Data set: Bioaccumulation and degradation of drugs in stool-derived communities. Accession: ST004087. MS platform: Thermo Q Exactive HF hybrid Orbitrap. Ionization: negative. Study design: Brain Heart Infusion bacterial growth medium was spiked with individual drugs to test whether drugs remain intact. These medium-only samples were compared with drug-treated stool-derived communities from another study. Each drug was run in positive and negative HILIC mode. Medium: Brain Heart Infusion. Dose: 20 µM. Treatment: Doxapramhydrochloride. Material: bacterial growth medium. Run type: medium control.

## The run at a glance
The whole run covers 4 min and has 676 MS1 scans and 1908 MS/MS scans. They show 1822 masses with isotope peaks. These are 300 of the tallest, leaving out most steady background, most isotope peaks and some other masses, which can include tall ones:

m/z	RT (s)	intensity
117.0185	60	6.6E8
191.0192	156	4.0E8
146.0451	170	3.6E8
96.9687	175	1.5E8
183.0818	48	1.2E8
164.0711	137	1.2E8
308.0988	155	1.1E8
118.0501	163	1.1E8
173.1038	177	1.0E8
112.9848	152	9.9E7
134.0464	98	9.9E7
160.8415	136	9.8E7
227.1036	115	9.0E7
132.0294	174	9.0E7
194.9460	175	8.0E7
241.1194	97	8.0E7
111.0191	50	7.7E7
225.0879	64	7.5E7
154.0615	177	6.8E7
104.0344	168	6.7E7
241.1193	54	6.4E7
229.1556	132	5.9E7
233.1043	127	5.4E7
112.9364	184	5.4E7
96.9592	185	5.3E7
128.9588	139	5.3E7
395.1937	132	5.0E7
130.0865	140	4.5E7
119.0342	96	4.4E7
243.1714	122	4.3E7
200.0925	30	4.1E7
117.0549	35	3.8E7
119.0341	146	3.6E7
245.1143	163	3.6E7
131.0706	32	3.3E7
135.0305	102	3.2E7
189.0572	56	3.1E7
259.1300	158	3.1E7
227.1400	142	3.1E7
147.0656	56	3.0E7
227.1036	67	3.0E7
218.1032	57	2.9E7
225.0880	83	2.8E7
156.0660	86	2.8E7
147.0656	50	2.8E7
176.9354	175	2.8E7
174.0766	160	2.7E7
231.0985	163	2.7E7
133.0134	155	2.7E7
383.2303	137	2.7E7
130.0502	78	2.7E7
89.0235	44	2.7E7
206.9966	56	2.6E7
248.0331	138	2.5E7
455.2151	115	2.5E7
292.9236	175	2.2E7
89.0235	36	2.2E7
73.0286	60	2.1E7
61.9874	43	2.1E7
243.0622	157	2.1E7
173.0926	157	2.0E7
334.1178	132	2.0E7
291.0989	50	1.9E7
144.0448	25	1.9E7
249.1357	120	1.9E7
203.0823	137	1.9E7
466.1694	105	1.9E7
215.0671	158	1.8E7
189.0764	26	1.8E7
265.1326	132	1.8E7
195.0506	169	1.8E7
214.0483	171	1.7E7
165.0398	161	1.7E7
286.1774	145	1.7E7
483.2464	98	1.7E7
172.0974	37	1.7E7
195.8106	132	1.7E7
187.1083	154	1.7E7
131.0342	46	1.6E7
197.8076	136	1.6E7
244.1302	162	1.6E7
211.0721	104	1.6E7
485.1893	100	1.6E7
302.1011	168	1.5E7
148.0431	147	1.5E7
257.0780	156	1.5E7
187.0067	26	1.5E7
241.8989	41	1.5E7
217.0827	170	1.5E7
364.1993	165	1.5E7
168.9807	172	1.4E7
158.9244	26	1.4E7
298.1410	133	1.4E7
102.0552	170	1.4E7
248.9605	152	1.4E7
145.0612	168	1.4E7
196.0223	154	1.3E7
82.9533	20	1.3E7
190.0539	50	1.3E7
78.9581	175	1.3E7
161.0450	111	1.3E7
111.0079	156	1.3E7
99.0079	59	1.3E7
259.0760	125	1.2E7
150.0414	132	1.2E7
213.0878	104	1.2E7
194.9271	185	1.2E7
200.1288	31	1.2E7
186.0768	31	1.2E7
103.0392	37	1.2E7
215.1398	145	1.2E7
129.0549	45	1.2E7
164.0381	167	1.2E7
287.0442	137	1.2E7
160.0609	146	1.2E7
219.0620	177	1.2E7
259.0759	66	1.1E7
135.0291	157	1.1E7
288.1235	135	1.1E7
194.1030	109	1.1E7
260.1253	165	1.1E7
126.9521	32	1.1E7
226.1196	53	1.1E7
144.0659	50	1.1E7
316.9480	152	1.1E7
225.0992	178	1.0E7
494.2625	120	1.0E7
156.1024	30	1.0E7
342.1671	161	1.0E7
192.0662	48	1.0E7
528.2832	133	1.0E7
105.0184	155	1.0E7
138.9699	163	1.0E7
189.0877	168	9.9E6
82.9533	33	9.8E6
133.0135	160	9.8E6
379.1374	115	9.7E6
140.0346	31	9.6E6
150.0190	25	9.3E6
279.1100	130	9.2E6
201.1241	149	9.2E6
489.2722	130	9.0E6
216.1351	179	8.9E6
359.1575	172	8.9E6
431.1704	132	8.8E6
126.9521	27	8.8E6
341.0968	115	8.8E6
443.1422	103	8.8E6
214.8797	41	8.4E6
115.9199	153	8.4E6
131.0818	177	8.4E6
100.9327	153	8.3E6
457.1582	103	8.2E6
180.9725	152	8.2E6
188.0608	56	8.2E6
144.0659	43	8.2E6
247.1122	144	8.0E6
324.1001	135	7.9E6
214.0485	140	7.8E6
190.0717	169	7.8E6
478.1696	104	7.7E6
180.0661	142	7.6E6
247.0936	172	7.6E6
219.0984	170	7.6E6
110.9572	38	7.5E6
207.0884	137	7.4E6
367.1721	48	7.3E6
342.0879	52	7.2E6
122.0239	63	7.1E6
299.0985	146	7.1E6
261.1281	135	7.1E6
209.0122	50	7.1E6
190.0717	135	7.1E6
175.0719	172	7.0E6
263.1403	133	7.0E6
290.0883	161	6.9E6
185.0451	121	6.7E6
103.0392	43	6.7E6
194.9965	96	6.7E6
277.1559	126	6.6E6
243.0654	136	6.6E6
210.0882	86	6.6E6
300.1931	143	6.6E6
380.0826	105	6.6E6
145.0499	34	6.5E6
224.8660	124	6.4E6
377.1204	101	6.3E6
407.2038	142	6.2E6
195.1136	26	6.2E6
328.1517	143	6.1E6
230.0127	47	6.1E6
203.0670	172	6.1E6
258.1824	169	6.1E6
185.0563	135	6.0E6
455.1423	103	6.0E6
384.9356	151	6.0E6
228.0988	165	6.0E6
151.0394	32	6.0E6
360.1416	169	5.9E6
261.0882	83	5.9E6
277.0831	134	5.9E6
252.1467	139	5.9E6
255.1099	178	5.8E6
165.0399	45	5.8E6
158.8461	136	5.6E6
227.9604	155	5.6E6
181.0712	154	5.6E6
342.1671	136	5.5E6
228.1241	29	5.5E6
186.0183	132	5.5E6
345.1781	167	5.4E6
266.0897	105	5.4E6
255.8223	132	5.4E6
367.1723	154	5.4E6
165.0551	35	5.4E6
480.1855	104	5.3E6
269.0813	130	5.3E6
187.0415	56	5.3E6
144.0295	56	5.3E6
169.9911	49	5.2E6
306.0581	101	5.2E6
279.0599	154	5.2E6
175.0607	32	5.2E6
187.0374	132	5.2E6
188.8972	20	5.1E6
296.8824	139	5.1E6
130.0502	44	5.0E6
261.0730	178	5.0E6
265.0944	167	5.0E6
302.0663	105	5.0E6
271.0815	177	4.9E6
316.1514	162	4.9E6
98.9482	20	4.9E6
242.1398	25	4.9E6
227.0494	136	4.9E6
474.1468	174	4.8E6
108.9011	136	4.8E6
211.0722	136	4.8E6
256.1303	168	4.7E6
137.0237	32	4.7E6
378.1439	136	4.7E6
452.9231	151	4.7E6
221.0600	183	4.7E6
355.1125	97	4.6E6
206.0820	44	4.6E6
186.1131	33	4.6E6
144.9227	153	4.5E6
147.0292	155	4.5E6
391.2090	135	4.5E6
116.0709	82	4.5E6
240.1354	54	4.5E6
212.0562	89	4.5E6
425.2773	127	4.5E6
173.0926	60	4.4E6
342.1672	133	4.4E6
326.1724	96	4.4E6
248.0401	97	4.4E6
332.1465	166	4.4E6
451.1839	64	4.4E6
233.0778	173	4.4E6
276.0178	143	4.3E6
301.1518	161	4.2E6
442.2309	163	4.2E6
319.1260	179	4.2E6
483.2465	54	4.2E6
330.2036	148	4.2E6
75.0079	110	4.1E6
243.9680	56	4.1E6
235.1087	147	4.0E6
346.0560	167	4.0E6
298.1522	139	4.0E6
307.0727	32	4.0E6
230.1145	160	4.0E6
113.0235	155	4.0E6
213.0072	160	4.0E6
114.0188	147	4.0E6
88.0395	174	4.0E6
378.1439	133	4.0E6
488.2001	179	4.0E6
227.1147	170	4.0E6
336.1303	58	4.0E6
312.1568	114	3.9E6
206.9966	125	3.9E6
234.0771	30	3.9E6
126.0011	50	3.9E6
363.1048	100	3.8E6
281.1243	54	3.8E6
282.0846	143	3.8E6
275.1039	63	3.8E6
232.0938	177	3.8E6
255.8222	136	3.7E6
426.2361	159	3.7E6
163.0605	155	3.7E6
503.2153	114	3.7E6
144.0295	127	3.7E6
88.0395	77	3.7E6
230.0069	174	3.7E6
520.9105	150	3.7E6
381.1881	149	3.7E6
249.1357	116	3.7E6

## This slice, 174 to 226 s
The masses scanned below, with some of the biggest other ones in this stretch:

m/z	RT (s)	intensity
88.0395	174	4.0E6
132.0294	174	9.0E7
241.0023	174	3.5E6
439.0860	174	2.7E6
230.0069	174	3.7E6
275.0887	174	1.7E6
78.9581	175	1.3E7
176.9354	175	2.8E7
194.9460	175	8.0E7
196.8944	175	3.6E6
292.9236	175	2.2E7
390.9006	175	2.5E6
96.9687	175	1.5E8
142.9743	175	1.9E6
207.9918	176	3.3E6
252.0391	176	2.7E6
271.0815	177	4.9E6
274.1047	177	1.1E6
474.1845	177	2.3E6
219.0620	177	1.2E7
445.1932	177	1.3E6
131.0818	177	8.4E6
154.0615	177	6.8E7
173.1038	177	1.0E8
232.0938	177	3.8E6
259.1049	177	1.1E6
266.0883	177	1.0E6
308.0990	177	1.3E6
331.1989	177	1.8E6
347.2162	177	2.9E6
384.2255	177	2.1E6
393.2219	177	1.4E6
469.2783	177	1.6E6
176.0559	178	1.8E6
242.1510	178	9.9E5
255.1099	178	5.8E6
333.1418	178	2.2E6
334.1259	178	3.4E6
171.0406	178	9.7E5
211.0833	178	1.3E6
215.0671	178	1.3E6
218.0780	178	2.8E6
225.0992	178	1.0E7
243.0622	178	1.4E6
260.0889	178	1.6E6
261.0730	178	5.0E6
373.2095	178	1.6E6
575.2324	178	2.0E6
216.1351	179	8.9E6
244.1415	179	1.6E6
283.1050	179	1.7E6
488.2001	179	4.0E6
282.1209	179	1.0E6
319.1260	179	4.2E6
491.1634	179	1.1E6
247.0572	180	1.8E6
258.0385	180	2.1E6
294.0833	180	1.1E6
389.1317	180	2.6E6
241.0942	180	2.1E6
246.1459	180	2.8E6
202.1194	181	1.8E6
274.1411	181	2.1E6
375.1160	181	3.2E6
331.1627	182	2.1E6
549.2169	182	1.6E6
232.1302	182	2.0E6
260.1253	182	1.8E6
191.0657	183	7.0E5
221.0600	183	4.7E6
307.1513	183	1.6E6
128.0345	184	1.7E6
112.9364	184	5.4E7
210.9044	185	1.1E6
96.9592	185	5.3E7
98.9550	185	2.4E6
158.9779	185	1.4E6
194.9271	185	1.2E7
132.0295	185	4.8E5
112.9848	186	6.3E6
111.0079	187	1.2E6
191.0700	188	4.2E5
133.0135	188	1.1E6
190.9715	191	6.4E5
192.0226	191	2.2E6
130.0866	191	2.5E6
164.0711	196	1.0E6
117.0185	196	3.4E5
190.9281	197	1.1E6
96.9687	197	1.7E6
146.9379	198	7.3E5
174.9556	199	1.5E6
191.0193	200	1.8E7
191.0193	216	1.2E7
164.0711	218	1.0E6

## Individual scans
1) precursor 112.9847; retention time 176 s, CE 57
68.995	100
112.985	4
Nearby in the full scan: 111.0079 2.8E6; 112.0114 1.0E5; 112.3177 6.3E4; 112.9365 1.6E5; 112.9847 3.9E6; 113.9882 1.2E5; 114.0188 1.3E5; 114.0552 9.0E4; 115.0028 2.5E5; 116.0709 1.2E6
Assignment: Likely Trifluoroacetic acid, O=C(O)C(F)(F)F (C2HF3O2, [M-H]-).
Peak formulas, by exact mass:
  68.995: CF3- loss of CO2
  112.985: precursor
Chance of each structure for C2HF3O2 [M-H]-:
  Trifluoroacetic acid, O=C(O)C(F)(F)F, p=0.81
  other, p=0.19

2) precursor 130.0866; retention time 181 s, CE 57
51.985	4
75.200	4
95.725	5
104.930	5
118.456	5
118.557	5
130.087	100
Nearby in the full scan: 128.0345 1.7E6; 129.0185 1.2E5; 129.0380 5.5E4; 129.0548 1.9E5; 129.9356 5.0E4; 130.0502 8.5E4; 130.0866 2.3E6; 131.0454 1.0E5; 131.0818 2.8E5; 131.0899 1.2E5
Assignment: Tentative composition C6H12NO2-. This scan alone may not settle the call.

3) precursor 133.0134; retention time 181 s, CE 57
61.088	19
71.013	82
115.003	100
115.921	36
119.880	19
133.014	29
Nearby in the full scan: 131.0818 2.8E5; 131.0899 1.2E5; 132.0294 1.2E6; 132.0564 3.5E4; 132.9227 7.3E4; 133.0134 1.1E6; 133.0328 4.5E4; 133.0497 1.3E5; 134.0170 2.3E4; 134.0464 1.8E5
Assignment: The ion is C4H5O5-.
Peak formulas, by exact mass:
  71.013: C3H3O2- loss of CH2O3
  115.003: C4H3O4- loss of H2O
  133.014: precursor

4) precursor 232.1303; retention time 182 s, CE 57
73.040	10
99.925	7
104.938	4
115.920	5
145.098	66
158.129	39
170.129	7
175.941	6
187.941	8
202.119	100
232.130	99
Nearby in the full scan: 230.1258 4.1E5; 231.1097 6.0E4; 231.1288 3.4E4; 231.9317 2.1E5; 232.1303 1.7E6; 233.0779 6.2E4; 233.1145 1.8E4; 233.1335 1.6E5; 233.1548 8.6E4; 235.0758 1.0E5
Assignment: Tentatively Seryl-lysine, NCCCCC(NC(=O)C(N)CO)C(=O)O or a related isomer (C9H19N3O4, [M-H]-).
Peak formulas, by exact mass:
  73.040: C2H5N2O- loss of C7H13NO3
  145.098: C6H13N2O2- loss of C3H5NO2
  158.129: C7H16N3O- loss of C2H2O3
  170.129: C8H16N3O- loss of CH2O3
  202.119: C8H16N3O3- loss of CH2O
  232.130: precursor

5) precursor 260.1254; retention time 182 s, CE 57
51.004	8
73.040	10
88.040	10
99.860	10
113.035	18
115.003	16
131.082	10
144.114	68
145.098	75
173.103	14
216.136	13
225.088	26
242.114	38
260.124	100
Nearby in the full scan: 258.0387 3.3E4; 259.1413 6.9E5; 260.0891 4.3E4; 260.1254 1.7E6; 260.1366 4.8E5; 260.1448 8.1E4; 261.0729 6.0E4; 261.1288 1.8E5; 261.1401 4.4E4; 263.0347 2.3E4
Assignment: C10H18N3O5-; most likely C10H19N3O5 as [M-H]-. No structure assigned.
Peak formulas, by exact mass:
  73.040: C2H5N2O- loss of C8H13NO4
  88.040: C3H6NO2- loss of C7H12N2O3
  113.035: C4H5N2O2- loss of C6H13NO3
  115.003: C4H3O4- loss of C6H15N3O
  131.082: C5H11N2O2- loss of C5H7NO3
  144.114: C6H14N3O- loss of C4H4O4
  145.098: C6H13N2O2- loss of C4H5NO3
  216.136: C9H18N3O3- loss of CO2
  225.088: C10H13N2O4- loss of H2O + NH3
  242.114: C10H16N3O4- loss of H2O
  260.124: precursor

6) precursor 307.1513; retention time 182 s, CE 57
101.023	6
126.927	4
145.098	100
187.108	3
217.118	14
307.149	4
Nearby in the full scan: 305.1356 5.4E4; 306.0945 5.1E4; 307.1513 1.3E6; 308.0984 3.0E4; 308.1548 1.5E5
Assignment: Likely fructosyl-lysine, NC(CCCCNCC(=O)C(O)C(O)C(O)CO)C(=O)O (C12H24N2O7, [M-H]-). Likely class: Carboxylic acids and derivatives.
Peak formulas, by exact mass:
  101.023: C4H5O3-
  145.098: C6H13N2O2- (piece *NCCCCC(N)C(=O)O)
  217.118: C9H17N2O4- (piece *C(O)C(=O)CNCCCCC(N)C(=O)O)
  307.149: precursor
Chance of each structure for C12H24N2O7 [M-H]-:
  fructosyl-lysine, NC(CCCCNCC(=O)C(O)C(O)C(O)CO)C(=O)O, p=0.85
  other, p=0.15

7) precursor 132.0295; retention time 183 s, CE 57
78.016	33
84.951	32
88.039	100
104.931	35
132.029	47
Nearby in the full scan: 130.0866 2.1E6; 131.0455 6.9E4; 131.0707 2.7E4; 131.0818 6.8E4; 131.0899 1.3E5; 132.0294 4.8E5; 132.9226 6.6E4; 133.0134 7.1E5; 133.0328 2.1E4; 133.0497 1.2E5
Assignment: Tentative composition C4H6NO4-. Possibly formed in the source.
Peak formulas, by exact mass:
  88.039: C3H6NO2- loss of CO2
  132.029: precursor

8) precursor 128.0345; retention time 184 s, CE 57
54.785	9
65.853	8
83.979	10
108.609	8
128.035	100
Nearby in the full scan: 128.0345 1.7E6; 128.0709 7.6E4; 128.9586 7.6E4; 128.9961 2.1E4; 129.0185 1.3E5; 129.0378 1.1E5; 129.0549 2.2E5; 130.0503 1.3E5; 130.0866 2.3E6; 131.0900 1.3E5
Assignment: Tentative composition C5H6NO3-. This scan alone may not settle the call.

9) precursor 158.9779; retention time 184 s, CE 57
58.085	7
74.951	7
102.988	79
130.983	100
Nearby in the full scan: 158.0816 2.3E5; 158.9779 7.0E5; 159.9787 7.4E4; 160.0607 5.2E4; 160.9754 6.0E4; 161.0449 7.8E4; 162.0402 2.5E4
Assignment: Probably not a sample metabolite as such: magnesium adduct ion, MgC3H3O6-. This scan alone may not settle the call.

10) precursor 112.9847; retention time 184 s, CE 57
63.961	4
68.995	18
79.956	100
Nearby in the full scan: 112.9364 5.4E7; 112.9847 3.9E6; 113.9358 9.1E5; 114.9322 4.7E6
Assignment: Tentative composition C2F3O2-. This scan alone may not settle the call. The spectrum may be mixed.

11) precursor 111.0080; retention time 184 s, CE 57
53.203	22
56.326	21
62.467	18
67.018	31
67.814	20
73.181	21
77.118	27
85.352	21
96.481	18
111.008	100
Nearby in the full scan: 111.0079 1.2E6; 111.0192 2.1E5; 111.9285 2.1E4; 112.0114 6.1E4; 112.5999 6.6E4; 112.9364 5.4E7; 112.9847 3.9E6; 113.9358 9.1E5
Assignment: The ion is C5H3O3-. This scan alone may not settle the call. Much of the strong signal is not assigned to this ion.

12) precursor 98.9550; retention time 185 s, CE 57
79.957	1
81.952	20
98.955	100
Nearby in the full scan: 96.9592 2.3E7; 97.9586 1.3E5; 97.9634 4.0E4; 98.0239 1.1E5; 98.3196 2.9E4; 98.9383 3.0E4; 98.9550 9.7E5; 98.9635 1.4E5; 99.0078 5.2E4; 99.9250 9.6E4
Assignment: Reads as inorganic or metal-containing ion. This scan alone may not settle the call.

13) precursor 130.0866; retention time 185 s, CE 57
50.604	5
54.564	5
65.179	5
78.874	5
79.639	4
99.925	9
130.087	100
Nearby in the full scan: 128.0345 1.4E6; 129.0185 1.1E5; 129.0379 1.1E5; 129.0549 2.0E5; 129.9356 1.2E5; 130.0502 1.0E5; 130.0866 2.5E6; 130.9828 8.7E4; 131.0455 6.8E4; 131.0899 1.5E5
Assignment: Tentative composition C6H12NO2-. This scan alone may not settle the call.

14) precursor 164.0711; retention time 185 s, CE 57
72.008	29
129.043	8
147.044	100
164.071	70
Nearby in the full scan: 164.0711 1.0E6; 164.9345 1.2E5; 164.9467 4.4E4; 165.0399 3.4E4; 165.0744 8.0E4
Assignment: C9H10NO2-; most likely C9H11NO2 as [M-H]-. No structure assigned.
Peak formulas, by exact mass:
  72.008: C2H2NO2- loss of C7H8
  147.044: C9H7O2- loss of NH3
  164.071: precursor
Chance of each structure for C9H11NO2 [M-H]-:
  Phenylalanine, NC(Cc1ccccc1)C(=O)O, p=0.33
  other, p=0.67

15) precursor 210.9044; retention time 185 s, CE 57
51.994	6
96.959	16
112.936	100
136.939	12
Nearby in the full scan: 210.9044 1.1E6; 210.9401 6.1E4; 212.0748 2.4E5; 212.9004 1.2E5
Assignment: Reads as inorganic or metal-containing ion.

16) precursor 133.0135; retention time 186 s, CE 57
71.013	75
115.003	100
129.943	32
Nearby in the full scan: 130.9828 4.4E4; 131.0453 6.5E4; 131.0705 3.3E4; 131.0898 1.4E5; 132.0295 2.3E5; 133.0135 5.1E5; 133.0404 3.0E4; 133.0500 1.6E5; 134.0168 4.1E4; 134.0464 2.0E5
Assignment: Tentative composition C4H5O5-.
Peak formulas, by exact mass:
  71.013: C3H3O2- loss of CH2O3
  115.003: C4H3O4- loss of H2O

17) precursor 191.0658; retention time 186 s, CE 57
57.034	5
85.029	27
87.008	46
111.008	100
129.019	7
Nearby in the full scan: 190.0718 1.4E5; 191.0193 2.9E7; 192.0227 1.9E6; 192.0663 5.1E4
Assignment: Tentative composition C6H11N2O5-. The spectrum may be mixed.
Peak formulas, by exact mass:
  57.034: C3H5O- loss of C3H6N2O4
  85.029: C4H5O2- loss of C2H6N2O3
  87.008: C3H3O3- loss of C3H8N2O2
  111.008: C5H3O3-
  129.019: C5H5O4- loss of CH6N2O

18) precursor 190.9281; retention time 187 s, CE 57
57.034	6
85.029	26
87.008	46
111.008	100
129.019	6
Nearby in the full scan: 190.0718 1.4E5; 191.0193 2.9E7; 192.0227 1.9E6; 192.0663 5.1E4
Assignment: Reads as inorganic or metal-containing ion. This scan alone may not settle the call. The spectrum may be mixed.

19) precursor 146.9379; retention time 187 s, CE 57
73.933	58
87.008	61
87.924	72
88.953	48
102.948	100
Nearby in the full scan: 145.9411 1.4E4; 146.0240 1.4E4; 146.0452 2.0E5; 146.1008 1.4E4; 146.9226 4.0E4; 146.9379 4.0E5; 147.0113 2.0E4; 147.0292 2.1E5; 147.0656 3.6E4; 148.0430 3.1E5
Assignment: Reads as inorganic or metal-containing ion.

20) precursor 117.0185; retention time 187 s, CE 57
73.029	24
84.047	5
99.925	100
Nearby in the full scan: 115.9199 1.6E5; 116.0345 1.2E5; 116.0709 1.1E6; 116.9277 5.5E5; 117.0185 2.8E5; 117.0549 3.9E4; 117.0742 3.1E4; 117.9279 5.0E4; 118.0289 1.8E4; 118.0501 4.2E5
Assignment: Tentative composition C4H5O4-. The spectrum may be mixed.

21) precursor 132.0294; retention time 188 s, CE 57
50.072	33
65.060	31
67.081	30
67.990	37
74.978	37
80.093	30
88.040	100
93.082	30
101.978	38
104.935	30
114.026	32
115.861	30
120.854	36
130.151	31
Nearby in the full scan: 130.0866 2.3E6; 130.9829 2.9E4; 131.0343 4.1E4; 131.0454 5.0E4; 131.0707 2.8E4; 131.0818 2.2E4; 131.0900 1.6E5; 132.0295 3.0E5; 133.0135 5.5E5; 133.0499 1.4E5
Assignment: The ion is C4H6NO4-. This scan alone may not settle the call. Much of the strong signal is not assigned to this ion.

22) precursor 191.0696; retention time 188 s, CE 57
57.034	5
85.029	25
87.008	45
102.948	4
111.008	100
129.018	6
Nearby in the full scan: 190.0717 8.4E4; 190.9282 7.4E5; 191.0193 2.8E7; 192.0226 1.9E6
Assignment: Candidate ion formulas, none certain: C11H11O3- 0.75. The first would be C11H12O3 as [M-H]-. Assuming C11H11O3-: fragment formulas: 111.008 C5H3O3-, 87.008 C3H3O3-, 85.029 C4H5O2-, 57.034 C3H5O-. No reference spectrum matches. The spectrum may be mixed.

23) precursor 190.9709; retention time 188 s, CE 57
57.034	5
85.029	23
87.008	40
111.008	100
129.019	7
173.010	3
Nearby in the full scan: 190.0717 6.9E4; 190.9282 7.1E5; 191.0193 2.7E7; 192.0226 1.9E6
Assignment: No confident formula. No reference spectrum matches. The spectrum may be mixed.

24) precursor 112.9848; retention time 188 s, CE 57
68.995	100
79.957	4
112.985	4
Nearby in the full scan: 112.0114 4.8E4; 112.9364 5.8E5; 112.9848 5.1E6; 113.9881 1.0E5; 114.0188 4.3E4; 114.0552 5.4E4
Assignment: Likely Trifluoroacetic acid, O=C(O)C(F)(F)F (C2HF3O2, [M-H]-).
Peak formulas, by exact mass:
  68.995: CF3- loss of CO2
  112.985: precursor
Chance of each structure for C2HF3O2 [M-H]-:
  Trifluoroacetic acid, O=C(O)C(F)(F)F, p=0.81
  other, p=0.19

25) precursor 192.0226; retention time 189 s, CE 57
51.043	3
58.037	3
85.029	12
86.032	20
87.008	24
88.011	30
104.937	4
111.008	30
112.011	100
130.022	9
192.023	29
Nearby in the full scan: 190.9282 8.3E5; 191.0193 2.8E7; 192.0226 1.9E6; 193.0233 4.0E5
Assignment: The ion is C6H7O7-. What was isolated is the M+1 isotope of that ion.

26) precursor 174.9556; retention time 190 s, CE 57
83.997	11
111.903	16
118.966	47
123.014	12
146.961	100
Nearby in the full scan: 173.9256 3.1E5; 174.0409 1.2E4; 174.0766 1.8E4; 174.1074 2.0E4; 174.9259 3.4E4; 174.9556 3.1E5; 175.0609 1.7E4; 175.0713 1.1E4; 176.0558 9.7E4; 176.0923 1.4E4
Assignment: Reads as inorganic or metal-containing ion.

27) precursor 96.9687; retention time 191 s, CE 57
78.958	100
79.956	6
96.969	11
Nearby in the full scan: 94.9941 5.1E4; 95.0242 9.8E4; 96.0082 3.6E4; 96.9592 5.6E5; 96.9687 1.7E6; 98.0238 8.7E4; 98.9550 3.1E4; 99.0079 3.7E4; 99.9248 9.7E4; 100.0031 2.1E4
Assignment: Tentative composition CH2ClO3-. This scan alone may not settle the call.
Peak formulas, by exact mass:
  78.958: CClO2- loss of H2O
  96.969: precursor

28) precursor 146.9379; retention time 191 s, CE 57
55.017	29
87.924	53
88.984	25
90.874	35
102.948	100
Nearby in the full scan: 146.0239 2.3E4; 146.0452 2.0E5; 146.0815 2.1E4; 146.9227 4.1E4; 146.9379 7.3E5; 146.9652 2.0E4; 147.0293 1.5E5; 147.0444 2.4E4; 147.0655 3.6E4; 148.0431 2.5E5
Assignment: Reads as inorganic or metal-containing ion.

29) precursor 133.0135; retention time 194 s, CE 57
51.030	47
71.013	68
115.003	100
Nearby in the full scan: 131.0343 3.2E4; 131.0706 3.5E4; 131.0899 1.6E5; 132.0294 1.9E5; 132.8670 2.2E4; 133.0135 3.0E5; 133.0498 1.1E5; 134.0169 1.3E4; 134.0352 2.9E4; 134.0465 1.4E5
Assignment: The ion is C4H5O5-.
Peak formulas, by exact mass:
  71.013: C3H3O2- loss of CH2O3
  115.003: C4H3O4- loss of H2O

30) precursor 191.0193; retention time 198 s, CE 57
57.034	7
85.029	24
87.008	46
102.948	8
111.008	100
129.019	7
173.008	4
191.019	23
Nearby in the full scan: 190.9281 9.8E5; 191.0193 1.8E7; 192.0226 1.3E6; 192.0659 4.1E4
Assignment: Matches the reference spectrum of Citric acid. Formula C6H8O7, ion [M-H]-, structure O=C(O)CC(O)(CC(=O)O)C(=O)O.
Peak formulas, by exact mass:
  57.034: C3H5O- loss of C3H2O6
  85.029: C4H5O2- loss of C2H2O5
  87.008: C3H3O3- loss of C3H4O4
  111.008: C5H3O3- loss of CH4O4
  129.019: C5H5O4- loss of CH2O3
  173.008: C6H5O6- loss of H2O
  191.019: precursor

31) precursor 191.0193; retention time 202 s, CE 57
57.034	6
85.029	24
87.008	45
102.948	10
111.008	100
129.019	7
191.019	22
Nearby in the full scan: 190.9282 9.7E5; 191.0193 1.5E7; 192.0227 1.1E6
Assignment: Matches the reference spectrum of Citric acid. Formula C6H8O7, ion [M-H]-, structure O=C(O)CC(O)(CC(=O)O)C(=O)O.
Peak formulas, by exact mass:
  57.034: C3H5O- loss of C3H2O6
  85.029: C4H5O2- loss of C2H2O5
  87.008: C3H3O3- loss of C3H4O4
  111.008: C5H3O3- loss of CH4O4
  129.019: C5H5O4- loss of CH2O3
  191.019: precursor

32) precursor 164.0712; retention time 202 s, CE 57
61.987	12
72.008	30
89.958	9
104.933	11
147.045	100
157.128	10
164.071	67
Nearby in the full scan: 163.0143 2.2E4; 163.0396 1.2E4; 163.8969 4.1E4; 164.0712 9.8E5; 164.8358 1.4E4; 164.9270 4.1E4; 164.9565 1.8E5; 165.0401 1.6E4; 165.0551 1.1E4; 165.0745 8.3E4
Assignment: The ion is C9H10NO2-.
Peak formulas, by exact mass:
  72.008: C2H2NO2- loss of C7H8
  147.045: C9H7O2- loss of NH3
  164.071: precursor

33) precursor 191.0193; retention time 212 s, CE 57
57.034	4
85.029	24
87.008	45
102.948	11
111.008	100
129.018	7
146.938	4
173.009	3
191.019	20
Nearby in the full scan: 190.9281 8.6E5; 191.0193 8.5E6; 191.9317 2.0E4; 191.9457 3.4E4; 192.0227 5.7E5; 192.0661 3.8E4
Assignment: C6H8O7, seen as [M-H]-. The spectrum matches Citric acid, O=C(O)CC(O)(CC(=O)O)C(=O)O (MSI level 2).
Peak formulas, by exact mass:
  57.034: C3H5O- loss of C3H2O6
  85.029: C4H5O2- loss of C2H2O5
  87.008: C3H3O3- loss of C3H4O4
  111.008: C5H3O3- loss of CH4O4
  129.018: C5H5O4- loss of CH2O3
  173.009: C6H5O6- loss of H2O
  191.019: precursor

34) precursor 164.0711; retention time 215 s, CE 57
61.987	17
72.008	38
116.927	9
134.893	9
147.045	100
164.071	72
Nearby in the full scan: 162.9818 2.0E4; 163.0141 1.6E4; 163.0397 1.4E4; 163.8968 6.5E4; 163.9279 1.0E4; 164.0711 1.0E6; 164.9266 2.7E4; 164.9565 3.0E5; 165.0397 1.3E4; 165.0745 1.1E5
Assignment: The ion is C9H10NO2-. Likely class: Carboxylic acids and derivatives.
Peak formulas, by exact mass:
  72.008: C2H2NO2- loss of C7H8
  147.045: C9H7O2- loss of NH3
  164.071: precursor

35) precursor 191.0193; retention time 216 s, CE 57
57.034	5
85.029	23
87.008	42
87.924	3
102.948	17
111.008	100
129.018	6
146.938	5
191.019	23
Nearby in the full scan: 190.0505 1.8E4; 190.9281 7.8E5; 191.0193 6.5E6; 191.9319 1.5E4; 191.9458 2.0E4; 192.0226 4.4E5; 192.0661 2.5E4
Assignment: Neutral formula C6H8O7 ([M-H]-); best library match Citric acid, SMILES O=C(O)CC(O)(CC(=O)O)C(=O)O.
Peak formulas, by exact mass:
  57.034: C3H5O- loss of C3H2O6
  85.029: C4H5O2- loss of C2H2O5
  87.008: C3H3O3- loss of C3H4O4
  111.008: C5H3O3- loss of CH4O4
  129.018: C5H5O4- loss of CH2O3
  191.019: precursor

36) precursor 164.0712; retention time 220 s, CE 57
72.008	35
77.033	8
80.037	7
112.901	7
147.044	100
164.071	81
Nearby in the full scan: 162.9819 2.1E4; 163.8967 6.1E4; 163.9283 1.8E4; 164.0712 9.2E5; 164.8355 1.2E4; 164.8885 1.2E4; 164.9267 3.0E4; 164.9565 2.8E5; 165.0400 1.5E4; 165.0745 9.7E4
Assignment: The ion is C9H10NO2-.
Peak formulas, by exact mass:
  72.008: C2H2NO2- loss of C7H8
  147.044: C9H7O2- loss of NH3
  164.071: precursor

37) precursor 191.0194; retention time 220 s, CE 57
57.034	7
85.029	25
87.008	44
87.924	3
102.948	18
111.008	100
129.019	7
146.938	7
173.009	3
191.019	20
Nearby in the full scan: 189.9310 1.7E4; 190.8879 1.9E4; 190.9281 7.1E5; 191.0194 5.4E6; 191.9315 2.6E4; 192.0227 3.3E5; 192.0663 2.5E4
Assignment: Neutral formula C6H8O7 ([M-H]-); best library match Citric acid, SMILES O=C(O)CC(O)(CC(=O)O)C(=O)O.
Peak formulas, by exact mass:
  57.034: C3H5O- loss of C3H2O6
  85.029: C4H5O2- loss of C2H2O5
  87.008: C3H3O3- loss of C3H4O4
  111.008: C5H3O3- loss of CH4O4
  129.019: C5H5O4- loss of CH2O3
  173.009: C6H5O6- loss of H2O
  191.019: precursor

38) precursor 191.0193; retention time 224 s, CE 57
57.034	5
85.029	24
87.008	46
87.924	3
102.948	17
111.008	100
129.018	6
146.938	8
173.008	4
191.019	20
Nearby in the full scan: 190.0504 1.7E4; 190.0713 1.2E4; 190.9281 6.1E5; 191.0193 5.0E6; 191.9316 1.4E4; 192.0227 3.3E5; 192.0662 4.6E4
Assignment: Neutral formula C6H8O7 ([M-H]-); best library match Citric acid, SMILES O=C(O)CC(O)(CC(=O)O)C(=O)O.
Peak formulas, by exact mass:
  57.034: C3H5O- loss of C3H2O6
  85.029: C4H5O2- loss of C2H2O5
  87.008: C3H3O3- loss of C3H4O4
  111.008: C5H3O3- loss of CH4O4
  129.018: C5H5O4- loss of CH2O3
  173.008: C6H5O6- loss of H2O
  191.019: precursor

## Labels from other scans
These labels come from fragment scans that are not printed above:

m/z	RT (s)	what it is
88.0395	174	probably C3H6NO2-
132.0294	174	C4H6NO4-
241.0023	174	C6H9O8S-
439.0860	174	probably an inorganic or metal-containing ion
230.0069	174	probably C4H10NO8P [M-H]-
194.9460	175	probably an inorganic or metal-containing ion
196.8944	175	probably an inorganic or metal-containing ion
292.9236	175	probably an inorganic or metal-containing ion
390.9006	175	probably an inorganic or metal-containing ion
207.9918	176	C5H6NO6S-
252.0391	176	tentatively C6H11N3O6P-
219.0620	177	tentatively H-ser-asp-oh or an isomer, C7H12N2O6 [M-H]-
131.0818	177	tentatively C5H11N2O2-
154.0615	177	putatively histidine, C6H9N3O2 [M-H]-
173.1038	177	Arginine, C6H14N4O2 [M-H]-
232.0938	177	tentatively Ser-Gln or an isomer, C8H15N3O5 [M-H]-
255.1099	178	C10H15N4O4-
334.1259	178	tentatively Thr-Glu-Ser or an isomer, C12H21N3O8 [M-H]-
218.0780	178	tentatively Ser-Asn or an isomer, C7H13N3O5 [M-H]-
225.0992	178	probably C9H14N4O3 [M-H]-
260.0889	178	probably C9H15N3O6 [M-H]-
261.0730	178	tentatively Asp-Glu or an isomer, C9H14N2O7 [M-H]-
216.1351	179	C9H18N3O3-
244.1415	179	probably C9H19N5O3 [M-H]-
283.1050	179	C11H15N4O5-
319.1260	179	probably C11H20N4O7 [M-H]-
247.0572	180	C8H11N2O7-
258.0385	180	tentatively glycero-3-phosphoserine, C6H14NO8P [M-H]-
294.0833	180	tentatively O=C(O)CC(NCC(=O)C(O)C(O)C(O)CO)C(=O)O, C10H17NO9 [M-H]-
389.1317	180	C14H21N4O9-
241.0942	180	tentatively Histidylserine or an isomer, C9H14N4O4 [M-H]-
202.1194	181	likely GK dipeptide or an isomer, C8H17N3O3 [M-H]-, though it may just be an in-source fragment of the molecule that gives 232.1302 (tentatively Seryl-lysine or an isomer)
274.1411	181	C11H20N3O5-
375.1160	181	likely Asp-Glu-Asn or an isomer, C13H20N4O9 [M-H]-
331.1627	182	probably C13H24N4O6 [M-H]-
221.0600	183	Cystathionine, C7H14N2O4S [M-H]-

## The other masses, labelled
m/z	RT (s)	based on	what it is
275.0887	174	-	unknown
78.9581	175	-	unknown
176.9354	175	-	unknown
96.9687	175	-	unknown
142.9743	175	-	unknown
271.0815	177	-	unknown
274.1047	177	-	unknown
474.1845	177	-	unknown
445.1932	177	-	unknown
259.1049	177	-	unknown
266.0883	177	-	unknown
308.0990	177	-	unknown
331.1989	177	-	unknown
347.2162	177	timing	probably [2M-H]- of the molecule that gives 173.1038 (Arginine)
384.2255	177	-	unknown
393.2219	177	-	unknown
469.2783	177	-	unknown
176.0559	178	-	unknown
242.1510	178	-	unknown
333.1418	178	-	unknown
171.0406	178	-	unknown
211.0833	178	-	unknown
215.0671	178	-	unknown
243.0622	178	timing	probably [M-H-H2O]- of the molecule that gives 261.0730 (tentatively Asp-Glu or an isomer)
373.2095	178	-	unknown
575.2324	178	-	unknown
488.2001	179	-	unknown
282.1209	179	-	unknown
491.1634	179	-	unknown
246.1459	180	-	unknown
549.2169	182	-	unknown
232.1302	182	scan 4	tentatively Seryl-lysine or an isomer, C9H19N3O4 [M-H]-
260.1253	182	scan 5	probably C10H19N3O5 [M-H]-
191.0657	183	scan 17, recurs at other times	tentatively C6H11N2O5- (the spectrum may be mixed) (perhaps background, or a peak's tail)
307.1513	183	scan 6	likely fructosyl-lysine, C12H24N2O7 [M-H]-
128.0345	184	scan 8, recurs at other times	tentatively C5H6NO3- (perhaps background, or a peak's tail)
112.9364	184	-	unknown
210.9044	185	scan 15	probably an inorganic or metal-containing ion
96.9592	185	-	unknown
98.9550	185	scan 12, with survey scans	probably an isotope peak of 96.9592
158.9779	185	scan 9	probably a magnesium adduct ion
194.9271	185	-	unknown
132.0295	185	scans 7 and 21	tentatively C4H6NO4-
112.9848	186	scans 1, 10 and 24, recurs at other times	likely Trifluoroacetic acid, C2HF3O2 [M-H]-, usually a lab contaminant (perhaps background, or a peak's tail)
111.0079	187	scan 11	probably C5H3O3- (the spectrum may be mixed)
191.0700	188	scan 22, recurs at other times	unknown (perhaps background, or a peak's tail)
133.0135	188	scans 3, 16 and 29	C4H5O5-
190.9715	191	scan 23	unknown
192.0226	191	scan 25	perhaps an isotope peak of C6H7O7-
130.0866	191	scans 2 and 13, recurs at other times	tentatively C6H12NO2- (perhaps background, or a peak's tail)
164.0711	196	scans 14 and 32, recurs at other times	probably C9H11NO2 [M-H]- (perhaps background, or a peak's tail)
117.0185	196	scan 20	tentatively C4H5O4- (the spectrum may be mixed)
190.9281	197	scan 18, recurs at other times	probably an inorganic or metal-containing ion (perhaps background, or a peak's tail)
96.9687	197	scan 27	tentatively CH2ClO3-
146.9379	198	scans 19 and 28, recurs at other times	probably an inorganic or metal-containing ion (perhaps background, or a peak's tail)
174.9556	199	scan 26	probably an inorganic or metal-containing ion
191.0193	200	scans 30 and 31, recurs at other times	putatively Citric acid, C6H8O7 [M-H]- (perhaps background, or a peak's tail)
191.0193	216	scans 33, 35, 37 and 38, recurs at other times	putatively Citric acid, C6H8O7 [M-H]- (perhaps background, or a peak's tail)
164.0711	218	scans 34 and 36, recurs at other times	C9H10NO2- (perhaps background, or a peak's tail)

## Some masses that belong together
- At 177 s, 2 masses probably come from one molecule, Arginine (C6H14N4O2): 173.1038 [M-H]- and 347.2162 [2M-H]-.
- At 178 s, 2 masses probably come from one molecule, tentatively Asp-Glu or an isomer (C9H14N2O7): 261.0730 [M-H]- and 243.0622 [M-H-H2O]-.